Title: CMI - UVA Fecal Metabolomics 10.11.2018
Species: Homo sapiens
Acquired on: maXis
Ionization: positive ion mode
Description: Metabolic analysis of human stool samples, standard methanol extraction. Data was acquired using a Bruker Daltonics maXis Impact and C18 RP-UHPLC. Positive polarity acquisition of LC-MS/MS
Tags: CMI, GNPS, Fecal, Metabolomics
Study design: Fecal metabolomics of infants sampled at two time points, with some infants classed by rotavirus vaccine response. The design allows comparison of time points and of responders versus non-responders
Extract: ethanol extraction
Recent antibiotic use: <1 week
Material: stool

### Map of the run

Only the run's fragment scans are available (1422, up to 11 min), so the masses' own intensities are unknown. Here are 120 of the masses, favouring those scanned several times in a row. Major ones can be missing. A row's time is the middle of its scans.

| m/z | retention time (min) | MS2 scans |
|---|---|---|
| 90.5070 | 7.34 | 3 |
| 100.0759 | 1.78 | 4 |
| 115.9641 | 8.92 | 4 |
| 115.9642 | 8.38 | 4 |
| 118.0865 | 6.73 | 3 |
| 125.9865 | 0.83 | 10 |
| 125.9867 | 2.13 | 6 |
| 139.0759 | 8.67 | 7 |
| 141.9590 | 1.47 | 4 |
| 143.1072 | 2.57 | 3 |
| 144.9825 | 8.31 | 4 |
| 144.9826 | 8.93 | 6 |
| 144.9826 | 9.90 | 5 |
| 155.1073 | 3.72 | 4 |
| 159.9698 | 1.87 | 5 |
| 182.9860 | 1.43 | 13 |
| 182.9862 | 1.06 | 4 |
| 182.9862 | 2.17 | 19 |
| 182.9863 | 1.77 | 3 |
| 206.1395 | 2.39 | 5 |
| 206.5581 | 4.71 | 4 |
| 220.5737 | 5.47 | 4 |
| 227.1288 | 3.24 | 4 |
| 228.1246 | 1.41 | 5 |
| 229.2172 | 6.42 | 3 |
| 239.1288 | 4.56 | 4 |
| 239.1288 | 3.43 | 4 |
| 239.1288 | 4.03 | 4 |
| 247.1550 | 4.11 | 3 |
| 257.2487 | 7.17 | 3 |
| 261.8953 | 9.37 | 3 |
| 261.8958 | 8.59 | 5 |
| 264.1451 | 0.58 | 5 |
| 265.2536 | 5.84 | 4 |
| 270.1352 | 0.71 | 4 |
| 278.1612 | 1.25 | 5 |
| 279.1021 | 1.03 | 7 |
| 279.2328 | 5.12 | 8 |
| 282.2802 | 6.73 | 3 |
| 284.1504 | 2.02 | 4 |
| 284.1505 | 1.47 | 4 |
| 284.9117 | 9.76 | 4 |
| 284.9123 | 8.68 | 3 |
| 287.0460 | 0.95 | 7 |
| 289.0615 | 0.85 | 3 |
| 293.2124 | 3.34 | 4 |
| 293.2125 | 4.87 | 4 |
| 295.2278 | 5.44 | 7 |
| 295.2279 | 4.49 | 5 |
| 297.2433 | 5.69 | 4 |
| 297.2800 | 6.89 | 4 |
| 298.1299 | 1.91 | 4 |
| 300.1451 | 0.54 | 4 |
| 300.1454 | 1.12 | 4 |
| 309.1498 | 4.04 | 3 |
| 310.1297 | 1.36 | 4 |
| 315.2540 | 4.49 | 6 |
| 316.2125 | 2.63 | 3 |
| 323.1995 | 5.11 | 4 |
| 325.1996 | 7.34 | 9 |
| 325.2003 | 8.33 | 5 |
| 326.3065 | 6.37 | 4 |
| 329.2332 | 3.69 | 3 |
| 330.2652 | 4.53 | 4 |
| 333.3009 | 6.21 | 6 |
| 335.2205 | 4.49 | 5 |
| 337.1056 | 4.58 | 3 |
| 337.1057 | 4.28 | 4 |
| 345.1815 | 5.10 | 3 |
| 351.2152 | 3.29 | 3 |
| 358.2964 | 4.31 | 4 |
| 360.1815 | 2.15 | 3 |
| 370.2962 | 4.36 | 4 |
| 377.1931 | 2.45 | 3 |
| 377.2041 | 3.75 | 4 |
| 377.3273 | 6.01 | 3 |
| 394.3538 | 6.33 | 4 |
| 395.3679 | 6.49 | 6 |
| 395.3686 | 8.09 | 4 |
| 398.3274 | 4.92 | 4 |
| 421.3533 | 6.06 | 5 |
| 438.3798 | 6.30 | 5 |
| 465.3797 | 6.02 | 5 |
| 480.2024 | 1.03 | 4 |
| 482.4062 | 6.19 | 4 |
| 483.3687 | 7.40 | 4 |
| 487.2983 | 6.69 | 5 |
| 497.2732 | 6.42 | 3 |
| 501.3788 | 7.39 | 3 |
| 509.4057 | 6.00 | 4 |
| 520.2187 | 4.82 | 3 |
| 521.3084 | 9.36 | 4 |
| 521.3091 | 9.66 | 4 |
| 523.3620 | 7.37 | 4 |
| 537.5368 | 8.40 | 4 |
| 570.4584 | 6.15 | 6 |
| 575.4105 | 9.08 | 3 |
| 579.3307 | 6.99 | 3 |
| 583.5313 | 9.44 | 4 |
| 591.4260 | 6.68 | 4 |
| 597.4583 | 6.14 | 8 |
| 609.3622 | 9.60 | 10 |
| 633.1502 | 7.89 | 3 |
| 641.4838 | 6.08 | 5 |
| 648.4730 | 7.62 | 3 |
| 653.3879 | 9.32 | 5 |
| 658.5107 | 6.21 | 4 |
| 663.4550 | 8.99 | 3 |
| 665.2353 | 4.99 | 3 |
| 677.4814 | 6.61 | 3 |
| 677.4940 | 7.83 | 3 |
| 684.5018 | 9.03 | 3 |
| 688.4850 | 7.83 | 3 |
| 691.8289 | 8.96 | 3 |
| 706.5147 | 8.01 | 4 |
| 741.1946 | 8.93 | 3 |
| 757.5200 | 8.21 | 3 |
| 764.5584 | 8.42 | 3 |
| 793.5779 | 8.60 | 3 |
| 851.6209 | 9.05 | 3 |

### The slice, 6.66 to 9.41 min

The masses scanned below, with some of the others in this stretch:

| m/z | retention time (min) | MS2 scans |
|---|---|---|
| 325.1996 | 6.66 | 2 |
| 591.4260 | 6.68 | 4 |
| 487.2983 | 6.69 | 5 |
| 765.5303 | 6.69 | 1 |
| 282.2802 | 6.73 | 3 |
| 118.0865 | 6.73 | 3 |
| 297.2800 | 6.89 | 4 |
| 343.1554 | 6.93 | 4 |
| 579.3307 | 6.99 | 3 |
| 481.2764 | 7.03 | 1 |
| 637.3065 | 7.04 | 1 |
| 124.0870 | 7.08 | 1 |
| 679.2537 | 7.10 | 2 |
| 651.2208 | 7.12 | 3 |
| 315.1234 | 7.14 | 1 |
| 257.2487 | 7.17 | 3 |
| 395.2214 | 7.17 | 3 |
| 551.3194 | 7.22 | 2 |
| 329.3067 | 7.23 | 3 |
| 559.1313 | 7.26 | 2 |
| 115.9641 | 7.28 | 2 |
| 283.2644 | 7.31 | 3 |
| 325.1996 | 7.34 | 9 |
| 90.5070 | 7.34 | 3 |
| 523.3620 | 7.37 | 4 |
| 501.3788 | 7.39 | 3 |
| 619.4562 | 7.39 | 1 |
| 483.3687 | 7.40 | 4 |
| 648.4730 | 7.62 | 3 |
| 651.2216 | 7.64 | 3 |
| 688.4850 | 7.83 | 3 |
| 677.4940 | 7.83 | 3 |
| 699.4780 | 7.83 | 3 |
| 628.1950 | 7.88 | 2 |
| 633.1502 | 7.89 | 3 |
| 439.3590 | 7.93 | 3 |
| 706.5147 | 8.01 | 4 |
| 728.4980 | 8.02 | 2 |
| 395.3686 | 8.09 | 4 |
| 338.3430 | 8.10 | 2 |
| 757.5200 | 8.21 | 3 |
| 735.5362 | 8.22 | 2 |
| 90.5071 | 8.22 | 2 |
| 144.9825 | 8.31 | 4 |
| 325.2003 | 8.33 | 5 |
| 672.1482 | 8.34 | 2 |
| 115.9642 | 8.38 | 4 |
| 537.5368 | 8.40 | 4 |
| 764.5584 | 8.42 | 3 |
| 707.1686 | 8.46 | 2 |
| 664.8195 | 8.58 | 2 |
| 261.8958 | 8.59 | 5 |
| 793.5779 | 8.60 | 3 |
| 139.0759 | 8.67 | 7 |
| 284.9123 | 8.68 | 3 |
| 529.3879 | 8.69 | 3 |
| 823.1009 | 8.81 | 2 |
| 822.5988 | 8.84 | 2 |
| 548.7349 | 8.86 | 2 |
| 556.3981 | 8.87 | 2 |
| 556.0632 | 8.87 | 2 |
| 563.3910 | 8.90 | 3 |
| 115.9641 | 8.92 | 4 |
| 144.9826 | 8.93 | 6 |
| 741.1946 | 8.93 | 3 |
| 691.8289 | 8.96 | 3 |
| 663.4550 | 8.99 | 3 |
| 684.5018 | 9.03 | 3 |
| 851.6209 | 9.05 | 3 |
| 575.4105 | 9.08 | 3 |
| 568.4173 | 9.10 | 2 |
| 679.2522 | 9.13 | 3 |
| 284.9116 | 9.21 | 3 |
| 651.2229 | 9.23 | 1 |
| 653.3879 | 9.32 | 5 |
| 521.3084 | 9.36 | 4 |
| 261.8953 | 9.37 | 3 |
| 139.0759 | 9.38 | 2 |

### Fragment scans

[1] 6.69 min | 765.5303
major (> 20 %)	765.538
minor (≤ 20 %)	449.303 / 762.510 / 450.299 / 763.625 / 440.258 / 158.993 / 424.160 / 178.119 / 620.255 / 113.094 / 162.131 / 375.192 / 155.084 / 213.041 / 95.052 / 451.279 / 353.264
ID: No formula scored well. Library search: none.

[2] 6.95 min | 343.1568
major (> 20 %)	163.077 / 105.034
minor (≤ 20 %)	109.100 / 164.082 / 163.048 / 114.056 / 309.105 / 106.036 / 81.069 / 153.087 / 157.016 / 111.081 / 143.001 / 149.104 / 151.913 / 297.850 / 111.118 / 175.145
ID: [M+Na]+ of C18H25ClN2O; best candidate, uncertain: Rodocaine, Cc1cccc(Cl)c1NC(=O)CCN1CCCC2CCCC21. This scan alone may not settle the call.
Chance of each structure for C18H25ClN2O [M+Na]+:
- Rodocaine, Cc1cccc(Cl)c1NC(=O)CCN1CCCC2CCCC21, p=52%
- none of these, p=48%
Peaks:
- 81.069 C6H9+
- 105.034 C7H5O+
- 111.081 C7H11O+
- 111.118 C8H15+
- 143.001 C5H4ClN2O+
- 157.016 C6H6ClN2O+

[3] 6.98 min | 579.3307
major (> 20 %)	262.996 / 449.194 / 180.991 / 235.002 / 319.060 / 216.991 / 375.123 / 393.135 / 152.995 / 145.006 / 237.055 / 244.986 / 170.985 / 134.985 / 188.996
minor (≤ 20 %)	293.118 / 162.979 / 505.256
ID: Ion formula probably C28H52O10P+.
Peaks:
- 134.985 C3H4O4P+
- 145.006 C5H6O3P+
- 152.995 C3H6O5P+
- 162.979 C4H4O5P+
- 170.985 C6H4O4P+
- 180.991 C4H6O6P+
- 188.996 C6H6O5P+
- 216.991 C7H6O6P+
- 237.055 C15H9O3+
- 244.986 C8H6O7P+
- 262.996 C8H8O8P+
- 293.118 C19H17O3+
- 449.194 C20H34O9P+
- 505.256 C24H42O9P+ (loss of C4H10O)

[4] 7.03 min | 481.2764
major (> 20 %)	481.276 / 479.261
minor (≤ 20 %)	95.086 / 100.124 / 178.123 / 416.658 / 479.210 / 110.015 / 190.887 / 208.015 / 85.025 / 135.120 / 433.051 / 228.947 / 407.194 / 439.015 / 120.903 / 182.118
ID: By mass alone: 95.086 C7H11+. No formula scored well. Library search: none.

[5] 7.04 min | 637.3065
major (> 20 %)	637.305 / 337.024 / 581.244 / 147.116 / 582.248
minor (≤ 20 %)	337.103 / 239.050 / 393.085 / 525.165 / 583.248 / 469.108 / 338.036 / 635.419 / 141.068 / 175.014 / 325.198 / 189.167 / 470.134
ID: Ion formula probably C37H43FN2NaO5+.
Chance of each structure for C37H43FN2O5 [M+Na]+:
- CC(C)c1c(C(=O)Nc2ccccc2)c(-c2ccccc2)c(-c2ccc(F)cc2)n1CCC(O)CC(O)CC(=O)OC(C)(C)C, p=47%
- none of these, p=53%
Peaks:
- 147.116 C11H15+
- 325.198 C22H26FO+
- 581.244 C33H35FN2NaO5+ (loss of C4H8)
- 637.305 precursor

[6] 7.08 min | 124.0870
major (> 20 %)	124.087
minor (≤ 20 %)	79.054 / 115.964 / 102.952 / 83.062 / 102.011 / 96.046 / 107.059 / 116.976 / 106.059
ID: Ion formula probably C6H10N3+. This scan alone may not settle the call.

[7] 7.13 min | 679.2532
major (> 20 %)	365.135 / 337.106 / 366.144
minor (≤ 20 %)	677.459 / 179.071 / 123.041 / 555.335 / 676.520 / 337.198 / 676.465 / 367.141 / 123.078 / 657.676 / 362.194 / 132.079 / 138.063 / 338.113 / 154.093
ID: No formula scored well. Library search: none.

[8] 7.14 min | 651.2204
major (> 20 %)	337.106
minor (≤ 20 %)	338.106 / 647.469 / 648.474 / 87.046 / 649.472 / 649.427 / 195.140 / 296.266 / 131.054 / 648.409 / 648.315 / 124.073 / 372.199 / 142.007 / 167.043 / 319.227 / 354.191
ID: Ion formula C36H36NaO10+; adduct and structure open. This scan alone may not settle the call.
Peaks:
- 337.106 C18H18NaO5+

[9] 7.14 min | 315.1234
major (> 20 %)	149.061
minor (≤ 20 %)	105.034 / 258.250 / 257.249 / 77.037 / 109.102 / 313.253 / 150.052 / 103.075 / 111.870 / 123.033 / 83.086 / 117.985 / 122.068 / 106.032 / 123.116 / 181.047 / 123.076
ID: [M+H]+ of C18H18O5; a weak lead is Diethylene glycol dibenzoate, O=C(OCCOCCOC(=O)c1ccccc1)c1ccccc1 or something close to it.
Chance of each structure for C18H18O5 [M+H]+:
- Diethylene glycol dibenzoate, O=C(OCCOCCOC(=O)c1ccccc1)c1ccccc1, p=45%
- none of these, p=55%
Peaks:
- 83.086 C6H11+
- 103.075 C5H11O2+
- 105.034 C7H5O+
- 109.102 C8H13+
- 149.061 C9H9O2+

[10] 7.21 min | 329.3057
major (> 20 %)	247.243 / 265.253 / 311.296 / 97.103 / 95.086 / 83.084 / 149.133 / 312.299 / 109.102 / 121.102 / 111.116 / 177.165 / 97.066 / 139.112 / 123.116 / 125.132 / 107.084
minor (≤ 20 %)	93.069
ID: C20H41O3+; most likely C20H40O3 as [M+H]+. No structure assigned. Class: Fatty Acyls.
Chance of each structure for C20H40O3 [M+H]+:
- ethyl 12-hydroxyoctadecanoate, CCCCCCC(O)CCCCCCCCCCC(=O)OCC, p=9%
- ethyl 10-hydroxyoctadecanoate, CCCCCCCCC(O)CCCCCCCCC(=O)OCC, p=7%
- ethyl 9-hydroxyoctadecanoate, CCCCCCCCCC(O)CCCCCCCC(=O)OCC, p=6%
- none of these, p=78%
Peaks:
- 93.069 C7H9+
- 95.086 C7H11+
- 109.102 C8H13+
- 121.102 C9H13+
- 139.112 C9H15O+
- 149.133 C11H17+
- 177.165 C13H21+
- 247.243 C18H31+
- 265.253 C18H33O+
- 311.296 C20H39O2+ (loss of H2O)

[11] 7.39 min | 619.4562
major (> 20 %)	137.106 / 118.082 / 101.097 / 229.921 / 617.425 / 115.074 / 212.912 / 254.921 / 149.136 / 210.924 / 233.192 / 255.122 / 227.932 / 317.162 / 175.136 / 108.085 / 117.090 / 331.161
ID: By mass alone: 101.097 C6H13O+. No formula scored well. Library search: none.

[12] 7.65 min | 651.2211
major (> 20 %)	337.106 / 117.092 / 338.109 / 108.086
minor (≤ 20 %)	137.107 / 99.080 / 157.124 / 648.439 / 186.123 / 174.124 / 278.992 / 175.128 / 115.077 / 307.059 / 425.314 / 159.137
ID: Ion formula C36H36NaO10+; adduct and structure open.
Peaks:
- 99.080 C6H11O+
- 117.092 C6H13O2+
- 337.106 C18H18NaO5+

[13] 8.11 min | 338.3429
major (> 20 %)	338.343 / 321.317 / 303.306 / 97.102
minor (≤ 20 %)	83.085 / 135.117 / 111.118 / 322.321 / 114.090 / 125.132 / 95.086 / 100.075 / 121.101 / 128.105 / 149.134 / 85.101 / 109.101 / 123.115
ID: Ion formula C22H44NO+; adduct and structure open. Class: Fatty Acyls.
Peaks:
- 83.085 C6H11+
- 85.101 C6H13+
- 95.086 C7H11+
- 97.102 C7H13+
- 100.075 C5H10NO+
- 109.101 C8H13+
- 111.118 C8H15+
- 121.101 C9H13+
- 125.132 C9H17+
- 135.117 C10H15+
- 149.134 C11H17+
- 303.306 C22H39+ (loss of H2O + NH3)
- 321.317 C22H41O+ (loss of NH3)
- 338.343 precursor

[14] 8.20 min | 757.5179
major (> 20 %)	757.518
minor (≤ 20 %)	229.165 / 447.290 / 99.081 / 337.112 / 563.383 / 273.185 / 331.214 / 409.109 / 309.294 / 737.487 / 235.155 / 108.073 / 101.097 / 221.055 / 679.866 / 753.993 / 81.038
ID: By mass alone: 101.097 C6H13O+, 99.081 C6H11O+. No formula scored well. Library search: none.

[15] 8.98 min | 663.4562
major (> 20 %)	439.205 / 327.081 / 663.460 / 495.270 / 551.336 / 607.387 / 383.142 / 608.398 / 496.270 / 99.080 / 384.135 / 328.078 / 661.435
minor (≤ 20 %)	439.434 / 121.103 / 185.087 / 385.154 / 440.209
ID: [M+H]+ of C42H63O4P; a weak lead is Tris(2,4-di-tert-butylphenyl)phosphate, CC(C)(C)c1ccc(OP(=O)(Oc2ccc(C(C)(C)C)cc2C(C)(C)C)Oc2ccc(C(C)(C)C)cc2C(C)(C)C)c(C(C)(C)C)c1 or something close to it.

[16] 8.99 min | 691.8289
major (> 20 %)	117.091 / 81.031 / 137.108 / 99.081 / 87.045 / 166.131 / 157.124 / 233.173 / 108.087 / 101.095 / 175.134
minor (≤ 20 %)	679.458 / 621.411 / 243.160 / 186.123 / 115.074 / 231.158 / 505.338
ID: By mass alone: 137.108 C8H13N2+, 117.091 C6H13O2+, 87.045 C4H7O2+. No formula scored well. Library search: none.

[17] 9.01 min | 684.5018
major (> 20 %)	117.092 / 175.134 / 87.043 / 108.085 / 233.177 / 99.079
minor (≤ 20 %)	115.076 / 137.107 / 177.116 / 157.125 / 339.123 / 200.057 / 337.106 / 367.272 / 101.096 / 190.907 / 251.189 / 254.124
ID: By mass alone: 117.092 C6H13O2+, 115.076 C6H11O2+, 101.096 C6H13O+. No formula scored well. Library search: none.

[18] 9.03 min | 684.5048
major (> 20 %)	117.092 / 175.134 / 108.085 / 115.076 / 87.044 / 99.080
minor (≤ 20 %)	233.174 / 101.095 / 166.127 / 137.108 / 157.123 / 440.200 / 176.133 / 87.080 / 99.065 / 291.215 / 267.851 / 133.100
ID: By mass alone: 157.123 C9H17O2+, 137.108 C8H13N2+, 115.076 C6H11O2+, 87.044 C4H7O2+. No formula scored well. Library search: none.

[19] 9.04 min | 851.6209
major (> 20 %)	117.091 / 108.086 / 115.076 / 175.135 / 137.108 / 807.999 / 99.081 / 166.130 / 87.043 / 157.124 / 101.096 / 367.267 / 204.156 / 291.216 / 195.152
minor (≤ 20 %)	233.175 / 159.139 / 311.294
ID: By mass alone: 159.139 C9H19O2+, 137.108 C8H13N2+, 117.091 C6H13O2+, 115.076 C6H11O2+, 99.081 C6H11O+. No formula scored well. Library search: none.

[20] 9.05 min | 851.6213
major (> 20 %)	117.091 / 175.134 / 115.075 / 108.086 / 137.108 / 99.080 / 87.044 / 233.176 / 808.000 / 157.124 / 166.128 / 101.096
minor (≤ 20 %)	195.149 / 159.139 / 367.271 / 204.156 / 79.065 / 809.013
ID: By mass alone: 137.108 C8H13N2+, 117.091 C6H13O2+, 99.080 C6H11O+, 87.044 C4H7O2+. No formula scored well. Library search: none.

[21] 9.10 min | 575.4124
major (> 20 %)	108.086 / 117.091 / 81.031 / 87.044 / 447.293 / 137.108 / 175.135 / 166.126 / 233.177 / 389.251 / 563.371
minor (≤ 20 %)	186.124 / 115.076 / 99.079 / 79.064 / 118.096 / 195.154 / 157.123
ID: By mass alone: 157.123 C9H17O2+, 137.108 C8H13N2+, 117.091 C6H13O2+, 115.076 C6H11O2+, 87.044 C4H7O2+. No formula scored well. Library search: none.

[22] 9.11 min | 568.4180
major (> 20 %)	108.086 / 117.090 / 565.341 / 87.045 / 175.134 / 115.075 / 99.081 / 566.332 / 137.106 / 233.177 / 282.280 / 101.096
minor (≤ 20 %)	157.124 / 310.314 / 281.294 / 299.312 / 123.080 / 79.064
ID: By mass alone: 115.075 C6H11O2+, 99.081 C6H11O+, 87.045 C4H7O2+. No formula scored well. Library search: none.

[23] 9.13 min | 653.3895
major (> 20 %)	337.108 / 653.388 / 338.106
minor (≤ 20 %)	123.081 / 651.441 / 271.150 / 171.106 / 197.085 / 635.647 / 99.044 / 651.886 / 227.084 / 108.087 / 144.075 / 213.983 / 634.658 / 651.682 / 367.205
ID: Ion formula probably C35H57O11+. This scan alone may not settle the call.
Peaks:
- 99.044 C5H7O2+
- 123.081 C8H11O+
- 337.108 C20H17O5+
- 653.388 precursor

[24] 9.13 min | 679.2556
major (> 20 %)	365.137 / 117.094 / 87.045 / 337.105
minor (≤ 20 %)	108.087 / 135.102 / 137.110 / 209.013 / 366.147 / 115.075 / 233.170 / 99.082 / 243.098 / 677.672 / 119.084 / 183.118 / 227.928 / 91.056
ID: By mass alone: 135.102 C6H15O3+. No formula scored well. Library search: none.

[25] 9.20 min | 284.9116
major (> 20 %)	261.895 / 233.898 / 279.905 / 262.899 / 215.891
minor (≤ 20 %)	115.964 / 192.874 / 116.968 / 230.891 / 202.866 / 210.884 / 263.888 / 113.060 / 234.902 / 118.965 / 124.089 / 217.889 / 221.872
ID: Reads as inorganic or metal-containing ion.

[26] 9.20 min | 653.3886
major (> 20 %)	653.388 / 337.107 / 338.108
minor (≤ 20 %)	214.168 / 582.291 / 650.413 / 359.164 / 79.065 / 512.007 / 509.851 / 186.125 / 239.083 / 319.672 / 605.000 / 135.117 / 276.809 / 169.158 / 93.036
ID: Ion formula probably C35H57O11+. This scan alone may not settle the call.

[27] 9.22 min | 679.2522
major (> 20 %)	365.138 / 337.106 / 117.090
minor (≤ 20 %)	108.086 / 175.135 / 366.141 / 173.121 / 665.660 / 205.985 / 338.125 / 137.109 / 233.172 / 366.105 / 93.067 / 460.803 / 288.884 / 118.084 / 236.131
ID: Ion formula probably C36H35N6O8+. This scan alone may not settle the call.
Peaks:
- 137.109 C8H13N2+
- 175.135 C12H17N+•
- 233.172 C8H21N6O2+
- 337.106 C16H13N6O3+
- 365.138 C18H17N6O3+

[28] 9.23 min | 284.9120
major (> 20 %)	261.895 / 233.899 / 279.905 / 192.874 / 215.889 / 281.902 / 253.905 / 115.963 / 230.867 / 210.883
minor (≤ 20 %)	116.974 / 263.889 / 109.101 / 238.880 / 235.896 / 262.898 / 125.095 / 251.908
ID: Reads as inorganic or metal-containing ion.

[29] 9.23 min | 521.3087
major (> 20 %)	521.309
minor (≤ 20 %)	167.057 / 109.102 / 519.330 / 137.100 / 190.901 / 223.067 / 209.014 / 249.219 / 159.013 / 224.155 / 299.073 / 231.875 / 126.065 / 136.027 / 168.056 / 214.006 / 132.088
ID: By mass alone: 168.056 C10H6N3+, 167.057 C6H7N4O2+, 109.102 C8H13+. No formula scored well. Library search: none.

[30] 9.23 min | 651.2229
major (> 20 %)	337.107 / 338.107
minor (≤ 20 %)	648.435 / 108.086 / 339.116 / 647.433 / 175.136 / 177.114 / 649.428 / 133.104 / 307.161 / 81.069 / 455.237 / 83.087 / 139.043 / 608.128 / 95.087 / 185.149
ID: Ion formula probably C36H36NaO10+. This scan alone may not settle the call.
Peaks:
- 81.069 C6H9+
- 83.087 C6H11+
- 337.107 C18H18NaO5+

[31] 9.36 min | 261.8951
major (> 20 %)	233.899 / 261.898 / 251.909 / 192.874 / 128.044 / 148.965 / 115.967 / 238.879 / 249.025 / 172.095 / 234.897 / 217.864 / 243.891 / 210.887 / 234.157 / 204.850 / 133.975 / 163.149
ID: Reads as inorganic or metal-containing ion.

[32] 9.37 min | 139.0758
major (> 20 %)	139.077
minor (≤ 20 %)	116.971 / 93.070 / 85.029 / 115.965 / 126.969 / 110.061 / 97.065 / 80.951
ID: Ion formula probably C8H11O2+.

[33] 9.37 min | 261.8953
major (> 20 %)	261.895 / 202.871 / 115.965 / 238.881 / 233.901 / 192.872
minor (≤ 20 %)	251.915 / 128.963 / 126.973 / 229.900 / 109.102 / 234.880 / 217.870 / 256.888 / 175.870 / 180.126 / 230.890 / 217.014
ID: Reads as inorganic or metal-containing ion.

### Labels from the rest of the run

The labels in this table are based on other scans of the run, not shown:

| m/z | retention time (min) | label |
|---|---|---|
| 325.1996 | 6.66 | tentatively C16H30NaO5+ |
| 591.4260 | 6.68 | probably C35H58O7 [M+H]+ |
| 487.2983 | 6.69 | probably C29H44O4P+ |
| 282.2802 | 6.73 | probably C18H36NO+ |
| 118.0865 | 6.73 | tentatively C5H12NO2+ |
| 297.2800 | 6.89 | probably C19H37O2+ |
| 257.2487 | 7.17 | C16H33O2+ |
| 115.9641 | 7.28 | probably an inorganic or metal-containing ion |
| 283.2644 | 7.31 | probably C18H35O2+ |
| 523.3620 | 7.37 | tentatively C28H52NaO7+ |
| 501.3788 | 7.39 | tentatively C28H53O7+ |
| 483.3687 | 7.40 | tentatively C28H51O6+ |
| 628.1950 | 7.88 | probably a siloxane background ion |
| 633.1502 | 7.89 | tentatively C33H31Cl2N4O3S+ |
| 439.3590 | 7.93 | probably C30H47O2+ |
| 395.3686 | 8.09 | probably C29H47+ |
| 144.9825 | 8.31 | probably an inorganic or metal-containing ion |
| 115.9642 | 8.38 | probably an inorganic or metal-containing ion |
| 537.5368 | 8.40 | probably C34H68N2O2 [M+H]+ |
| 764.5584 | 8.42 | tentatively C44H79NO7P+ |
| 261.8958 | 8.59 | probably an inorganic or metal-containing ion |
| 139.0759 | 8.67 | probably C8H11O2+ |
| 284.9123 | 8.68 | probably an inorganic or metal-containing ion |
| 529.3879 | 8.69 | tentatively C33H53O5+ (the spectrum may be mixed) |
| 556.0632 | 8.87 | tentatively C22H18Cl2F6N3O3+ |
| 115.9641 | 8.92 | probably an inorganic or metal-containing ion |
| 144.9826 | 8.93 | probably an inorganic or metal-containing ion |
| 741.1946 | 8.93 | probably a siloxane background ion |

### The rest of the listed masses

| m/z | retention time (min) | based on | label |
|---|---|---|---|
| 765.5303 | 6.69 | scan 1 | not assigned |
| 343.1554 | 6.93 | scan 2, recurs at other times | tentatively Rodocaine, C18H25ClN2O [M+Na]+ (perhaps background, or a peak's tail) |
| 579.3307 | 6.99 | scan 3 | tentatively C28H52O10P+ |
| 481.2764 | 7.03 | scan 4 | not assigned |
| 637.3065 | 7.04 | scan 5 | tentatively C37H43FN2NaO5+ |
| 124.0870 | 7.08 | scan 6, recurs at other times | tentatively C6H10N3+ (perhaps background, or a peak's tail) |
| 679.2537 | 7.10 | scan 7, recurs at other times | not assigned (perhaps background, or a peak's tail) |
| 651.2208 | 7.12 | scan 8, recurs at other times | probably C36H36NaO10+ (perhaps background, or a peak's tail) |
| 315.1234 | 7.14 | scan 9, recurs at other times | tentatively Diethylene glycol dibenzoate or an isomer, C18H18O5 [M+H]+, usually a lab contaminant (perhaps background, or a peak's tail) |
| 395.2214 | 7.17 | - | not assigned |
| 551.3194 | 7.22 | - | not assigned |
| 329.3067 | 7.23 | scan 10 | probably C20H40O3 [M+H]+ |
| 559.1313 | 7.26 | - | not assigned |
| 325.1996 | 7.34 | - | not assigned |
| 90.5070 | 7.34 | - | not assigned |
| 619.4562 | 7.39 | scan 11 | not assigned |
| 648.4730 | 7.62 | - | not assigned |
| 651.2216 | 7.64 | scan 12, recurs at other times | C36H36NaO10+ (perhaps background, or a peak's tail) |
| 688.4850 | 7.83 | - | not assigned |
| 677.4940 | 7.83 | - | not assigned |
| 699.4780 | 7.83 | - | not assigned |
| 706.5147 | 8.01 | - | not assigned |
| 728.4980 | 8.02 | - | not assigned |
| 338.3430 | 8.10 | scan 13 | C22H44NO+ |
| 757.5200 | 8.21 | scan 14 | not assigned |
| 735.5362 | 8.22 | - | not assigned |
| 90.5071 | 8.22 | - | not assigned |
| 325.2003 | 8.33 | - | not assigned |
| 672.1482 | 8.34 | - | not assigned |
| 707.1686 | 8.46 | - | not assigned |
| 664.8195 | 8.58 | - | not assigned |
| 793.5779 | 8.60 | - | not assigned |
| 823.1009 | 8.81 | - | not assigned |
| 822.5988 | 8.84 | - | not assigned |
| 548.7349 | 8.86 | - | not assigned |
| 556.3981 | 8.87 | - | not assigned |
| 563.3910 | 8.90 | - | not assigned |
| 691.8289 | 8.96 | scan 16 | not assigned |
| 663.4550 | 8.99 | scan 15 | tentatively Tris(2,4-di-tert-butylphenyl)phosphate or an isomer, C42H63O4P [M+H]+, usually a lab contaminant |
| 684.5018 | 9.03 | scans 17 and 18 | not assigned |
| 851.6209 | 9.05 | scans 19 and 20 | not assigned |
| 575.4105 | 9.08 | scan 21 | not assigned |
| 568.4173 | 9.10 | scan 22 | not assigned |
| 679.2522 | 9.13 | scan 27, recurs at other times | tentatively C36H35N6O8+ (perhaps background, or a peak's tail) |
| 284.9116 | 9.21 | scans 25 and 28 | probably an inorganic or metal-containing ion |
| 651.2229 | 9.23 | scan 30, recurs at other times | tentatively C36H36NaO10+ (perhaps background, or a peak's tail) |
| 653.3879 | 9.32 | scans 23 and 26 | tentatively C35H57O11+ |
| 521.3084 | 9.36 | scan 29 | not assigned |
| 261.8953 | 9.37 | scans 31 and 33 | probably an inorganic or metal-containing ion |
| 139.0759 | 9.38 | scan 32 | tentatively C8H11O2+ |